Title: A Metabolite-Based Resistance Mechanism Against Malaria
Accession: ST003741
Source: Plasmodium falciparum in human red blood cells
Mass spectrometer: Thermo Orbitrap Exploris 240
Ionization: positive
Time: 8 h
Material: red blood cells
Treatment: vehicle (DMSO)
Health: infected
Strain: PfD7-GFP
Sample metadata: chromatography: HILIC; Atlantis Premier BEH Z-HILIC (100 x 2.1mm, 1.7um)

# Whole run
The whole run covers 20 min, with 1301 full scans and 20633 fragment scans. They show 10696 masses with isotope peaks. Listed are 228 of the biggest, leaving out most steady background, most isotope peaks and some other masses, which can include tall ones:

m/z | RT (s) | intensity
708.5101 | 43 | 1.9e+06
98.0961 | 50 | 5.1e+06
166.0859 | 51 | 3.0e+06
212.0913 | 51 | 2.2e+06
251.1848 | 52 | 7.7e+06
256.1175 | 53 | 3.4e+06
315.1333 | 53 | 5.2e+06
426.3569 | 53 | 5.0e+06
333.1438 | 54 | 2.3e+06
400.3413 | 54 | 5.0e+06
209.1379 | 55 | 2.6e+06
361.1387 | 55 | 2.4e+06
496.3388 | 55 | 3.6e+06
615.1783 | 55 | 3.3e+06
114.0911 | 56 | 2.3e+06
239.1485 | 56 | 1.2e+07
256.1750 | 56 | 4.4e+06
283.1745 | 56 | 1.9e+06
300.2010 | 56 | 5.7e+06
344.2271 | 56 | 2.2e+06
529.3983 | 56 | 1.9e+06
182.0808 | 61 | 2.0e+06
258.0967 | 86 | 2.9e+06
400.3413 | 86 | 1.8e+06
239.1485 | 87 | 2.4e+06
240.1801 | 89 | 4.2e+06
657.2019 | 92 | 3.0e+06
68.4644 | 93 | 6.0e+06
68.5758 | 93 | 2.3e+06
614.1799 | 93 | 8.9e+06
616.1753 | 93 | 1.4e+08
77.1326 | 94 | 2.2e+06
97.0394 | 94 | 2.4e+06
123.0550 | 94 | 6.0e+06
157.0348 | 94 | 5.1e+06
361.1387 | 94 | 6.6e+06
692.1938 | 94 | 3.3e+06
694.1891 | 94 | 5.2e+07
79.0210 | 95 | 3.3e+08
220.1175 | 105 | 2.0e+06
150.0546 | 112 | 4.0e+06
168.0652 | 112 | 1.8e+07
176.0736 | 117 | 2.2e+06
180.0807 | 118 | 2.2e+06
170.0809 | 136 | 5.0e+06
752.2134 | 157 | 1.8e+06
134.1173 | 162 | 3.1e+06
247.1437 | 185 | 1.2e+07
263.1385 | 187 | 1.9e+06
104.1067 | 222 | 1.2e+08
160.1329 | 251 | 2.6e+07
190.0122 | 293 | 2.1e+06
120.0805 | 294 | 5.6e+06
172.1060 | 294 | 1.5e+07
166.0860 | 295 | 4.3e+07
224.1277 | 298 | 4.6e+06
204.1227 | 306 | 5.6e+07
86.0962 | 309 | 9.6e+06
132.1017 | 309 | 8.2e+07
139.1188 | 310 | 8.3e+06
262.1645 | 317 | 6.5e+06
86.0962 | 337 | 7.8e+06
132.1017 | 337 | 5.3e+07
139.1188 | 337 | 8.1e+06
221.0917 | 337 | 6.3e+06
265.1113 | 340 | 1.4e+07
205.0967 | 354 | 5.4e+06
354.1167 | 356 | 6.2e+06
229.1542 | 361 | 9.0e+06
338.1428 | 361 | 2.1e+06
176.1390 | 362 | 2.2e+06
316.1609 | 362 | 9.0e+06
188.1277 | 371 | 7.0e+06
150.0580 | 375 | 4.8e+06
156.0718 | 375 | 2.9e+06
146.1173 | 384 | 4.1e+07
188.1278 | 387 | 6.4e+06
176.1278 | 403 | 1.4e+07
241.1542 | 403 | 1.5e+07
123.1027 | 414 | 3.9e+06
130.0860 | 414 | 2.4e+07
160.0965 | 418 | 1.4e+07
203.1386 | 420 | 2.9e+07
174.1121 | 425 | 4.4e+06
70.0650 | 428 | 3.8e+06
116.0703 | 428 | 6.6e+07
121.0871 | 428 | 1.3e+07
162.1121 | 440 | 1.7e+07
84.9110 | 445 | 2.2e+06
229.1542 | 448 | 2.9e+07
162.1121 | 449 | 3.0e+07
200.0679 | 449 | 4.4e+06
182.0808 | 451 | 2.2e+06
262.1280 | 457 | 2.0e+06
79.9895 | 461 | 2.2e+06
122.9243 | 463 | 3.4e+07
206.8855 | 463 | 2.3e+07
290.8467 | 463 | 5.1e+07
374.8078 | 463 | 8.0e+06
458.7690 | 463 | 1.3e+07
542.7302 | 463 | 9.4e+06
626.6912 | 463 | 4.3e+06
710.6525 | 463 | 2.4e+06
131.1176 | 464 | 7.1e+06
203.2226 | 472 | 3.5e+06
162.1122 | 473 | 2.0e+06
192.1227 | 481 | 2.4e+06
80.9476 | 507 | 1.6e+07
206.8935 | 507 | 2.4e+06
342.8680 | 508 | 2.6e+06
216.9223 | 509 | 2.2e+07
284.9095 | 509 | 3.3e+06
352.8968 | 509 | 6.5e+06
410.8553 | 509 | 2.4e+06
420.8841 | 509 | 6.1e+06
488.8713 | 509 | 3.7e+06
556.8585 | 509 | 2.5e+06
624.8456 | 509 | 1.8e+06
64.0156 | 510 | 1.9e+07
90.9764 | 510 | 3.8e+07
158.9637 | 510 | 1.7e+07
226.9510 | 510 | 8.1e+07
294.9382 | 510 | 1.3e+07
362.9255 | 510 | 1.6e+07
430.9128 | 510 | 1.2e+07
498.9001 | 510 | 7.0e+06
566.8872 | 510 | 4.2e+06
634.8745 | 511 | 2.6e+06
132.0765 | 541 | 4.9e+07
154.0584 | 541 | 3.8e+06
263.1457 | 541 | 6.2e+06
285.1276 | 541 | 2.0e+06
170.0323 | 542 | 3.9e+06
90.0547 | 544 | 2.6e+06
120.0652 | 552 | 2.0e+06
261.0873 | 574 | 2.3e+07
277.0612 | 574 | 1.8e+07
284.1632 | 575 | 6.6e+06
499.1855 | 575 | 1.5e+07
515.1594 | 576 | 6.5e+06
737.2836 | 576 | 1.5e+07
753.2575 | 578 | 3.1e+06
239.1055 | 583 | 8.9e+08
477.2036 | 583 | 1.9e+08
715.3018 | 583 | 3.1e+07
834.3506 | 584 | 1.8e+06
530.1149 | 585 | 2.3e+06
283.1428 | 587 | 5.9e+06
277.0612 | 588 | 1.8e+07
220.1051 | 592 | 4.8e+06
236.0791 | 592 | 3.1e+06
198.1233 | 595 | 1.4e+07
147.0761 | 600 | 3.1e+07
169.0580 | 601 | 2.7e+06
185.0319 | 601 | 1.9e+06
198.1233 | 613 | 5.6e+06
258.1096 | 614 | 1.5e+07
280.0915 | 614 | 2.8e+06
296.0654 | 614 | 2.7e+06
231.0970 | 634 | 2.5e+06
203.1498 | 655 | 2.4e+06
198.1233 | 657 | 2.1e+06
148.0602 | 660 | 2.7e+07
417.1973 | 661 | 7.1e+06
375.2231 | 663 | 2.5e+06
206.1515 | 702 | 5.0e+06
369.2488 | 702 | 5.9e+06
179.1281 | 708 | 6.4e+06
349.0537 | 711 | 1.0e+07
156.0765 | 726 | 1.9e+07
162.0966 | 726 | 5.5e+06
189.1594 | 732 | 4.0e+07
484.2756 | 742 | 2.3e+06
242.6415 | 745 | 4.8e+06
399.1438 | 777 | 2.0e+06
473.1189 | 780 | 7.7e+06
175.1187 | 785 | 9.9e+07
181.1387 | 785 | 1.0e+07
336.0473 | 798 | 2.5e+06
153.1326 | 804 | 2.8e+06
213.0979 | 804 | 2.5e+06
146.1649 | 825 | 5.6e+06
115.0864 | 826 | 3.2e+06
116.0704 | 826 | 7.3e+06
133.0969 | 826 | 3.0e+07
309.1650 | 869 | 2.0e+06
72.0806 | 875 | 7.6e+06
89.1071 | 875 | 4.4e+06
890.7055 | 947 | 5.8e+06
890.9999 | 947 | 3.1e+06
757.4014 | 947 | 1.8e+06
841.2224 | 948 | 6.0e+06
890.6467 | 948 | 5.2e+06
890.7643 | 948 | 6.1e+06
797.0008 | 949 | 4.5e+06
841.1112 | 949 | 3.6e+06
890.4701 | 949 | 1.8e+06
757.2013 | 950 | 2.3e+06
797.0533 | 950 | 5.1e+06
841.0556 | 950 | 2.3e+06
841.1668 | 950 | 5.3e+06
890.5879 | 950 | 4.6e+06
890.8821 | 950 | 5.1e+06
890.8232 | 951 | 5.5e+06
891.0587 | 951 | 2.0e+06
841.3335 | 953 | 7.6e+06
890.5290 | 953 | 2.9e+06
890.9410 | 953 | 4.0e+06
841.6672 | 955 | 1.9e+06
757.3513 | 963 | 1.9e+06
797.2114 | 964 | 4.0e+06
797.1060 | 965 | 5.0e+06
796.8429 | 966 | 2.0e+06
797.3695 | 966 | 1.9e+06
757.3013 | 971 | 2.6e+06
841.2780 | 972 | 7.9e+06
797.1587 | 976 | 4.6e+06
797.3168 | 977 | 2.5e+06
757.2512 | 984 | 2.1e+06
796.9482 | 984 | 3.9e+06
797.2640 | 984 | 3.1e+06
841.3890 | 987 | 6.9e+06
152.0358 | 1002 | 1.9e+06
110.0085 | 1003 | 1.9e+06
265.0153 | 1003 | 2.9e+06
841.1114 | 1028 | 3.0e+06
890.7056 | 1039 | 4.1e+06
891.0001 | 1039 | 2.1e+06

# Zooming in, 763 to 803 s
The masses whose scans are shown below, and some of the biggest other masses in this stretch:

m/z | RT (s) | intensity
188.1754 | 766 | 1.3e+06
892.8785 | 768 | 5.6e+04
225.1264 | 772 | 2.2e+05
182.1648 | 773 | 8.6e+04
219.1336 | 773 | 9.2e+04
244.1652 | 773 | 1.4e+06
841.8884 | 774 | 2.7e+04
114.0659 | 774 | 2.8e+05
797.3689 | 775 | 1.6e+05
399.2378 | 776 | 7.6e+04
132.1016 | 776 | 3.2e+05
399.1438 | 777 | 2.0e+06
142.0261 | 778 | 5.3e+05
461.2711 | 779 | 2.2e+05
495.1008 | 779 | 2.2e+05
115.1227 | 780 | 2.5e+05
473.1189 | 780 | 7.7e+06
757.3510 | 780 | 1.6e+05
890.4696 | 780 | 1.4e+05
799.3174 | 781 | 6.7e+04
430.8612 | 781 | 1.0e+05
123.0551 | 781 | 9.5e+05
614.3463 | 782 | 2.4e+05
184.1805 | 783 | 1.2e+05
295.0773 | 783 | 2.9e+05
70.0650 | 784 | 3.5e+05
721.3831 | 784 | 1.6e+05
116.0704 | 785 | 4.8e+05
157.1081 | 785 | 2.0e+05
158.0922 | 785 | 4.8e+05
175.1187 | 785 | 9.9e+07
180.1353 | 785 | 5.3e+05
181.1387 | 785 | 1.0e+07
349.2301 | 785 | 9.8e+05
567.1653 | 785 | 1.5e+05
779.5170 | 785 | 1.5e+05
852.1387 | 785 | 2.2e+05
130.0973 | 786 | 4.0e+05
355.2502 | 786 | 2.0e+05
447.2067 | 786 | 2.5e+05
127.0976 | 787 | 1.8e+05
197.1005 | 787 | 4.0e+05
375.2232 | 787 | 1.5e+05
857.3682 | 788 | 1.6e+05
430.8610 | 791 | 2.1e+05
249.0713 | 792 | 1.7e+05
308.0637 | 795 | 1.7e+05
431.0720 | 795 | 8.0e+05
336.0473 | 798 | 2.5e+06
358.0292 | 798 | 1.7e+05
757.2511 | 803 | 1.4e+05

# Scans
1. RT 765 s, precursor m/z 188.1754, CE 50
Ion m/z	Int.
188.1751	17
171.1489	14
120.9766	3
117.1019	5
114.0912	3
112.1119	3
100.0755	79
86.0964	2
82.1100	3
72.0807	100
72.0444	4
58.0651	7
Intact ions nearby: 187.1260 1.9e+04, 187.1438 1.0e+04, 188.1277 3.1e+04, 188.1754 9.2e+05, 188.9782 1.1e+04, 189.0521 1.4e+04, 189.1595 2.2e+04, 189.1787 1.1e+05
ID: N1-Acetylspermidine, C9H21N3O, [M+H]+, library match (level 2). SMILES C(CCN)CNCCCNC(C)=O. Compound class: Organic acids and derivatives > Carboximidic acids and derivatives.
Peaks: 188.1751: C9H22N3O+ (precursor) | 171.1489: C9H19N2O+ | 117.1019: C5H13N2O+ (*NCCCNC(C)=O) | 114.0912: C6H12NO+ | 112.1119: C7H14N+ | 100.0755: C5H10NO+ (*CCCNC(C)=O) | 86.0964: C5H12N+ | 72.0807: C4H10N+ (*CCCCN) | 72.0444: C3H6NO+ | 58.0651: C3H8N+

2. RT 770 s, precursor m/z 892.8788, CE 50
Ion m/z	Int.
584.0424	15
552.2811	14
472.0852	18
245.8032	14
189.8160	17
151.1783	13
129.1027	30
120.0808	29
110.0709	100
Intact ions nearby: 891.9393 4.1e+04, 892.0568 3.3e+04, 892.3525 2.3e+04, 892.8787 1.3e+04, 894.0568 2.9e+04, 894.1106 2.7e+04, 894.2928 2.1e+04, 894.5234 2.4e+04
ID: Small ions: 120.0808 C8H10N+, 110.0709 C5H8N3+. No confident formula. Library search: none. The spectrum may be mixed.

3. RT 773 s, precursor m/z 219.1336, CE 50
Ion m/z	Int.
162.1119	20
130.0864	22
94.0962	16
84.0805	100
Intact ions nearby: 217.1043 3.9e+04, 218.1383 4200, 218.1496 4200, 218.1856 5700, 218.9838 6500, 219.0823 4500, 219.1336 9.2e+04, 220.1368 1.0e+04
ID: Composition C9H19N2O4+; not identified further. Estimated probability 0.99. Class: Carboxylic acids and derivatives.
Peaks: 162.1119: C7H16NO3+ | 130.0864: C6H12NO2+ | 84.0805: C5H10N+

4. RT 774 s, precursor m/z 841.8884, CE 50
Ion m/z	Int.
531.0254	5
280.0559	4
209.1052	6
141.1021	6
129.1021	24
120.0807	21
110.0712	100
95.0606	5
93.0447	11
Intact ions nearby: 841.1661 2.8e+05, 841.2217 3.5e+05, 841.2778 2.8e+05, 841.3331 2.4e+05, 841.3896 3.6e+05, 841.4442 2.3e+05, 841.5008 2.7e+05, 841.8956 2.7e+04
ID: Small ions: 141.1021 C7H13N2O+, 129.1021 C6H13N2O+, 120.0807 C8H10N+, 110.0712 C5H8N3+, 95.0606 C5H7N2+, 93.0447 C5H5N2+. No confident formula. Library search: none. The spectrum may be mixed.

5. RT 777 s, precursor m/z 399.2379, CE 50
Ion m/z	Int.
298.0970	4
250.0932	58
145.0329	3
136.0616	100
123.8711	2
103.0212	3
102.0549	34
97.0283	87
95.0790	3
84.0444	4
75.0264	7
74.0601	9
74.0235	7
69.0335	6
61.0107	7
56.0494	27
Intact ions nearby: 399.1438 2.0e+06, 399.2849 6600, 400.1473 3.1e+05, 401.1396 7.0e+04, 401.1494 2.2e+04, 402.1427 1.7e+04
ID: Small ions: 136.0616 C5H6N5+, 102.0549 C4H8NO2+, 97.0283 C5H5O2+, 74.0601 C3H8NO+, 74.0235 C2H4NO2+, 69.0335 C4H5O+, 56.0494 C3H6N+. No confident formula. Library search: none. The spectrum may be mixed.

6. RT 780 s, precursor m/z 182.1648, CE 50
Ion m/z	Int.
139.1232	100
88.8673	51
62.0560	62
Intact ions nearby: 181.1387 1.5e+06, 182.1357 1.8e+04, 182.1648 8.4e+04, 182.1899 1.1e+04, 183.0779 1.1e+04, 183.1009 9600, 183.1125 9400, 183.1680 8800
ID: Ion formula probably C10H20N3+.

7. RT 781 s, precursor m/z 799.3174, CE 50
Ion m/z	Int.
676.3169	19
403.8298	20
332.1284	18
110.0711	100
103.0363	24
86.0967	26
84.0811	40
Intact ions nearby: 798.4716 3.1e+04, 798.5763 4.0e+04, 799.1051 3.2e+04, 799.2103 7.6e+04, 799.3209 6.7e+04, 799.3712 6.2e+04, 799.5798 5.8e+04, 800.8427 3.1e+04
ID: Small ions: 110.0711 C5H8N3+, 86.0967 C5H12N+, 84.0811 C5H10N+. No confident formula. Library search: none. The spectrum may be mixed.

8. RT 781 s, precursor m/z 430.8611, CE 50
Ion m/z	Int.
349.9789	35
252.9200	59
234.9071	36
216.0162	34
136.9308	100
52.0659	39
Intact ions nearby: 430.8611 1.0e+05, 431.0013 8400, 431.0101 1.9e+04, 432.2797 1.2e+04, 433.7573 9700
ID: Reads as inorganic or metal-containing ion. Estimated probability 0.80.

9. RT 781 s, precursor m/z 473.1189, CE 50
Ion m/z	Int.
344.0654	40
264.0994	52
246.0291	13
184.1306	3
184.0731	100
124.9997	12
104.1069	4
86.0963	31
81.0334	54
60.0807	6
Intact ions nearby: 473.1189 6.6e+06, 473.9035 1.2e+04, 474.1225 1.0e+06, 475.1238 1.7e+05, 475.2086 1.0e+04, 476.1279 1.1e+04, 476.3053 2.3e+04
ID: Ion C14H27N4O10P2+, likely [M+H]+ of C14H26N4O10P2; structure open. Estimated probability 0.78. Class: Organooxygen compounds.
Chance of each structure for C14H26N4O10P2 [M+H]+: C[N+](C)(C)CCOP(=O)(O)OP(=O)([O-])OCC1OC(n2ccc(N)nc2=O)CC1O (31%) | not listed (69%)
Peaks: 344.0654: C10H20NO8P2+ | 264.0994: C10H19NO5P+ | 184.0731: C5H15NO4P+ | 124.9997: C2H6O4P+ | 86.0963: C5H12N+ | 81.0334: C5H5O+ | 60.0807: C3H10N+

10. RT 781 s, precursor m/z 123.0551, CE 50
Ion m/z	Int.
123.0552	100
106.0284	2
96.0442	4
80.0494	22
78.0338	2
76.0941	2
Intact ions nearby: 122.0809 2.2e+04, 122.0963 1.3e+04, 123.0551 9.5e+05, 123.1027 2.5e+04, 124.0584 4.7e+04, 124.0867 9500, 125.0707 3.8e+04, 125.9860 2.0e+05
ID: [M+H]+ of C6H6N2O, probably Nicotinamide, NC(=O)c1cccnc1. Estimated probability 0.71. Class: Pyridines and derivatives.
Chance of each structure for C6H6N2O [M+H]+: Nicotinamide, NC(=O)c1cccnc1 (71%) | not listed (29%)
Peaks: 123.0552: C6H7N2O+ (precursor) | 106.0284: C6H4NO+ | 96.0442: C5H6NO+ | 80.0494: C5H6N+ | 78.0338: C5H4N+

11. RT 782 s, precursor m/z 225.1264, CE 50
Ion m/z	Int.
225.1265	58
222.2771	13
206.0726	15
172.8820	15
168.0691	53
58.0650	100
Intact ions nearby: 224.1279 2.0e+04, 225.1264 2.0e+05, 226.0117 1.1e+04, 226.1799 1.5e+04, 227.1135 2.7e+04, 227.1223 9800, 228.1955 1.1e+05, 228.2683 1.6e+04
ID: Ion formula probably C8H21N2O3S+. Estimated probability 0.66.
Peaks: 225.1265: C8H21N2O3S+ (precursor) | 168.0691: C5H14NO3S+ | 58.0650: C3H8N+

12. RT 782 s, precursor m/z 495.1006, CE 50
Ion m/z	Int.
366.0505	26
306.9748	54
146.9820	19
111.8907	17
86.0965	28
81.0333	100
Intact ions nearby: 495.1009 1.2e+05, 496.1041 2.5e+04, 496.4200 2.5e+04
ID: Appears at about the same time as scan 9, and the two masses fit one molecule, C14H26N4O10P2, as [M+H]+ there and [M+Na]+ here. So this ion is probably C14H26N4NaO10P2+.
Peaks: 366.0505: C12H18NO8P2+ | 306.9748: C7H10NaO8P2+ | 86.0965: C5H12N+ | 81.0333: C5H5O+

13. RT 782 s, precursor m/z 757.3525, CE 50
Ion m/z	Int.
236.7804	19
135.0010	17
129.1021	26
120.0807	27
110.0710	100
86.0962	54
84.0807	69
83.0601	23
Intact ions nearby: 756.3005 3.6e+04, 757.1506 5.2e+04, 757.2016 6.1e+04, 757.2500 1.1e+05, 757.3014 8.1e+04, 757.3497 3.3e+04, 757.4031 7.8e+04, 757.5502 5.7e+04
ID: Small ions: 129.1021 C6H13N2O+, 120.0807 C8H10N+, 110.0710 C5H8N3+, 86.0962 C5H12N+, 84.0807 C5H10N+, 83.0601 C4H7N2+. No confident formula. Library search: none. The spectrum may be mixed.

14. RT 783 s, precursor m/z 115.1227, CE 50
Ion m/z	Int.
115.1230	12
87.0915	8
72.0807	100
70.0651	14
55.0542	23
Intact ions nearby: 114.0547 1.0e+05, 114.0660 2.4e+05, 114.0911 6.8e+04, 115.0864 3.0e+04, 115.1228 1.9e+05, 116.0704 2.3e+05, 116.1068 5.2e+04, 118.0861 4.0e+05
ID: Ion C6H15N2+, likely [M+H]+ of C6H14N2; structure open. Estimated probability 0.74.
Chance of each structure for C6H14N2 [M+H]+: 2,4,5-trimethylimidazolidine, CC1NC(C)C(C)N1 (5%) | 2-methyl-1,3-diazepane, CC1NCCCCN1 (4%) | N'-ethenylbutane-1,4-diamine, C=CNCCCCN (4%) | 2-(aziridin-1-yl)-2-methylpropan-1-amine, CC(C)(CN)N1CC1 (3%) | not listed (84%)
Peaks: 115.1230: C6H15N2+ (precursor) | 87.0915: C4H11N2+ | 72.0807: C4H10N+ | 70.0651: C4H8N+ | 55.0542: C4H7+

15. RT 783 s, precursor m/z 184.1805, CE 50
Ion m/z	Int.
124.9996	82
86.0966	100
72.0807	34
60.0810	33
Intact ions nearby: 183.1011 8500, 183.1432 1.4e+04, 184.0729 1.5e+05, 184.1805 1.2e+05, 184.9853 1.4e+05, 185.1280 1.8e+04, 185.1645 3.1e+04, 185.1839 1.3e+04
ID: Ion formula probably C10H22N3+. Estimated probability 0.84. The spectrum may be mixed.
Peaks: 86.0966: C5H12N+ | 72.0807: C4H10N+ | 60.0810: C3H10N+

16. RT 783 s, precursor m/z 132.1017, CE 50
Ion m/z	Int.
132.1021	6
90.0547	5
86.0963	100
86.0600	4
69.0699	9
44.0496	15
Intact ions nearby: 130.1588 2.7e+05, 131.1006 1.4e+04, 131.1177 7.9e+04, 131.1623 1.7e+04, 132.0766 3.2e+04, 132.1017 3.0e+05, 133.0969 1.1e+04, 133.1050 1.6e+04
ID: [M+H]+ of C6H13NO2; probably Leucine, CC(C)CC(N)C(=O)O or a near isomer. Estimated probability 0.82. Class: Carboxylic acids and derivatives.
Peaks: 132.1021: C6H14NO2+ (precursor) | 90.0547: C3H8NO2+ | 86.0963: C5H12N+ | 86.0600: C4H8NO+ | 69.0699: C5H9+ | 44.0496: C2H6N+

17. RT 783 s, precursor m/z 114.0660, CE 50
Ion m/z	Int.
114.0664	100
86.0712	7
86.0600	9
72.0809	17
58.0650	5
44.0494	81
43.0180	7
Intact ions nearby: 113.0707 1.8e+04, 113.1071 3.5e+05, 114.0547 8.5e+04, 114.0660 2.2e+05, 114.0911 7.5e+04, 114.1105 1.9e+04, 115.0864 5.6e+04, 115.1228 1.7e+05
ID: [M+H]+ of C4H7N3O, probably Creatinine, CN1CC(=O)NC1=N. Estimated probability 0.87. Class: Carboxylic acids and derivatives.
Chance of each structure for C4H7N3O [M+H]+: Creatinine, CN1CC(=O)NC1=N (87%) | not listed (13%)
Peaks: 114.0664: C4H8N3O+ (precursor) | 86.0712: C3H8N3+ | 58.0650: C3H8N+ | 44.0494: C2H6N+ | 43.0180: C2H3O+

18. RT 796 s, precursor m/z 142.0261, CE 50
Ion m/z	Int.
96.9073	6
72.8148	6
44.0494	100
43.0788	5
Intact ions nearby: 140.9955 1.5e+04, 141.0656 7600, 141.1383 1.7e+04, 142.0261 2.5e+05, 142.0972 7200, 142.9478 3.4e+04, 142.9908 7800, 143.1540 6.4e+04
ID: Tentatively Ethanolamine phosphate, NCCOP(=O)(O)O (C2H8NO4P, [M+H]+). A better scan would help confirm this. Estimated probability 0.56.
Chance of each structure for C2H8NO4P [M+H]+: Ethanolamine phosphate, NCCOP(=O)(O)O (56%) | not listed (44%)
Peaks: 44.0494: C2H6N+

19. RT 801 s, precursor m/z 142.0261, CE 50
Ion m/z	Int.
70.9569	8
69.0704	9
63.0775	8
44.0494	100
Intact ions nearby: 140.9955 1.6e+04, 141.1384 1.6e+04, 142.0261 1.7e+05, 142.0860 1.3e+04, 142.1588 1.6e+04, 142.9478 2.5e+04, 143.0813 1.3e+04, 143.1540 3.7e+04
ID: Tentatively Ethanolamine phosphate, NCCOP(=O)(O)O (C2H8NO4P, [M+H]+). Estimated probability 0.63.
Chance of each structure for C2H8NO4P [M+H]+: Ethanolamine phosphate, NCCOP(=O)(O)O (63%) | not listed (37%)
Peaks: 44.0494: C2H6N+

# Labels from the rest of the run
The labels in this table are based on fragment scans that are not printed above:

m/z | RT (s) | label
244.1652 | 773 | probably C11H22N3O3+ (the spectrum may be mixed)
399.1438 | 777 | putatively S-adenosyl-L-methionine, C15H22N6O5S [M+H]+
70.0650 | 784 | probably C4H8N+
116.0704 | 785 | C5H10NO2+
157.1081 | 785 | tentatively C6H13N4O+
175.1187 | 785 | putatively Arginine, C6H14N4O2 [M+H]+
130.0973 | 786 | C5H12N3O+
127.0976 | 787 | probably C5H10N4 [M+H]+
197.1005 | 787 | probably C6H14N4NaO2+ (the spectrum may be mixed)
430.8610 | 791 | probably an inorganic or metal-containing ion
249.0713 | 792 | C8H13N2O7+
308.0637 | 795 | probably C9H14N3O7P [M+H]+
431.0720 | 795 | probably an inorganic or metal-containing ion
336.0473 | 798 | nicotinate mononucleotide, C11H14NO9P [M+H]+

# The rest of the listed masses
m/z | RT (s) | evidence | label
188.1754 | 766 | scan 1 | putatively N1-Acetylspermidine, C9H21N3O [M+H]+
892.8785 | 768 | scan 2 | no label
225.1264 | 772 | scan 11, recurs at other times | tentatively C8H21N2O3S+ (perhaps background, or a peak's tail)
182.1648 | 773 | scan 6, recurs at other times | tentatively C10H20N3+ (perhaps background, or a peak's tail)
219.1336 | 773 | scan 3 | C9H19N2O4+
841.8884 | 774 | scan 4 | no label
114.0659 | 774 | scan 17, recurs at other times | likely Creatinine, C4H7N3O [M+H]+ (perhaps background, or a peak's tail)
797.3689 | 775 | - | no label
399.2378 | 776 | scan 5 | no label
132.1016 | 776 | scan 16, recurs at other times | likely Leucine or an isomer, C6H13NO2 [M+H]+ (perhaps background, or a peak's tail)
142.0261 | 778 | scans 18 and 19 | tentatively Ethanolamine phosphate, C2H8NO4P [M+H]+
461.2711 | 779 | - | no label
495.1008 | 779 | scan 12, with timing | probably [M+Na]+ of the molecule that gives 473.1189 (C14H26N4O10P2)
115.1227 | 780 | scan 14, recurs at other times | probably C6H14N2 [M+H]+ (perhaps background, or a peak's tail)
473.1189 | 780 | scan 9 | probably C14H26N4O10P2 [M+H]+
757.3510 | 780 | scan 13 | no label
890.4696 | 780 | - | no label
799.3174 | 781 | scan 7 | no label
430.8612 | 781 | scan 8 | probably an inorganic or metal-containing ion
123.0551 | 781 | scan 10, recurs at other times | likely Nicotinamide, C6H6N2O [M+H]+ (perhaps background, or a peak's tail)
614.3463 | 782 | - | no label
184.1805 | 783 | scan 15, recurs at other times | tentatively C10H22N3+ (the spectrum may be mixed) (perhaps background, or a peak's tail)
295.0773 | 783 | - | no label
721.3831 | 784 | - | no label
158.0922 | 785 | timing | probably [M+H-NH3]+ of the molecule that gives 175.1187 (putatively Arginine)
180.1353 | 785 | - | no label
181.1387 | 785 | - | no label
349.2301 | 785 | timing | probably [2M+H]+ of the molecule that gives 175.1187 (putatively Arginine)
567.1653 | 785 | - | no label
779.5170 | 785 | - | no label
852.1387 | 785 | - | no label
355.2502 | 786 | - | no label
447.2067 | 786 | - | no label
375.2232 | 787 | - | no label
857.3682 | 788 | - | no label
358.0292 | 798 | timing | probably [M+Na]+ of the molecule that gives 336.0473 (nicotinate mononucleotide)
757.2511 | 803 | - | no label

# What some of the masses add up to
- At 780 s, 2 masses probably come from one molecule, C14H26N4O10P2: 473.1189 [M+H]+ and 495.1008 [M+Na]+.
- At 785 s, 3 masses probably come from one molecule, putatively Arginine (C6H14N4O2): 175.1187 [M+H]+, 349.2301 [2M+H]+ and 158.0922 [M+H-NH3]+.
- At 798 s, 2 masses probably come from one molecule, nicotinate mononucleotide (C11H14NO9P): 336.0473 [M+H]+ and 358.0292 [M+Na]+.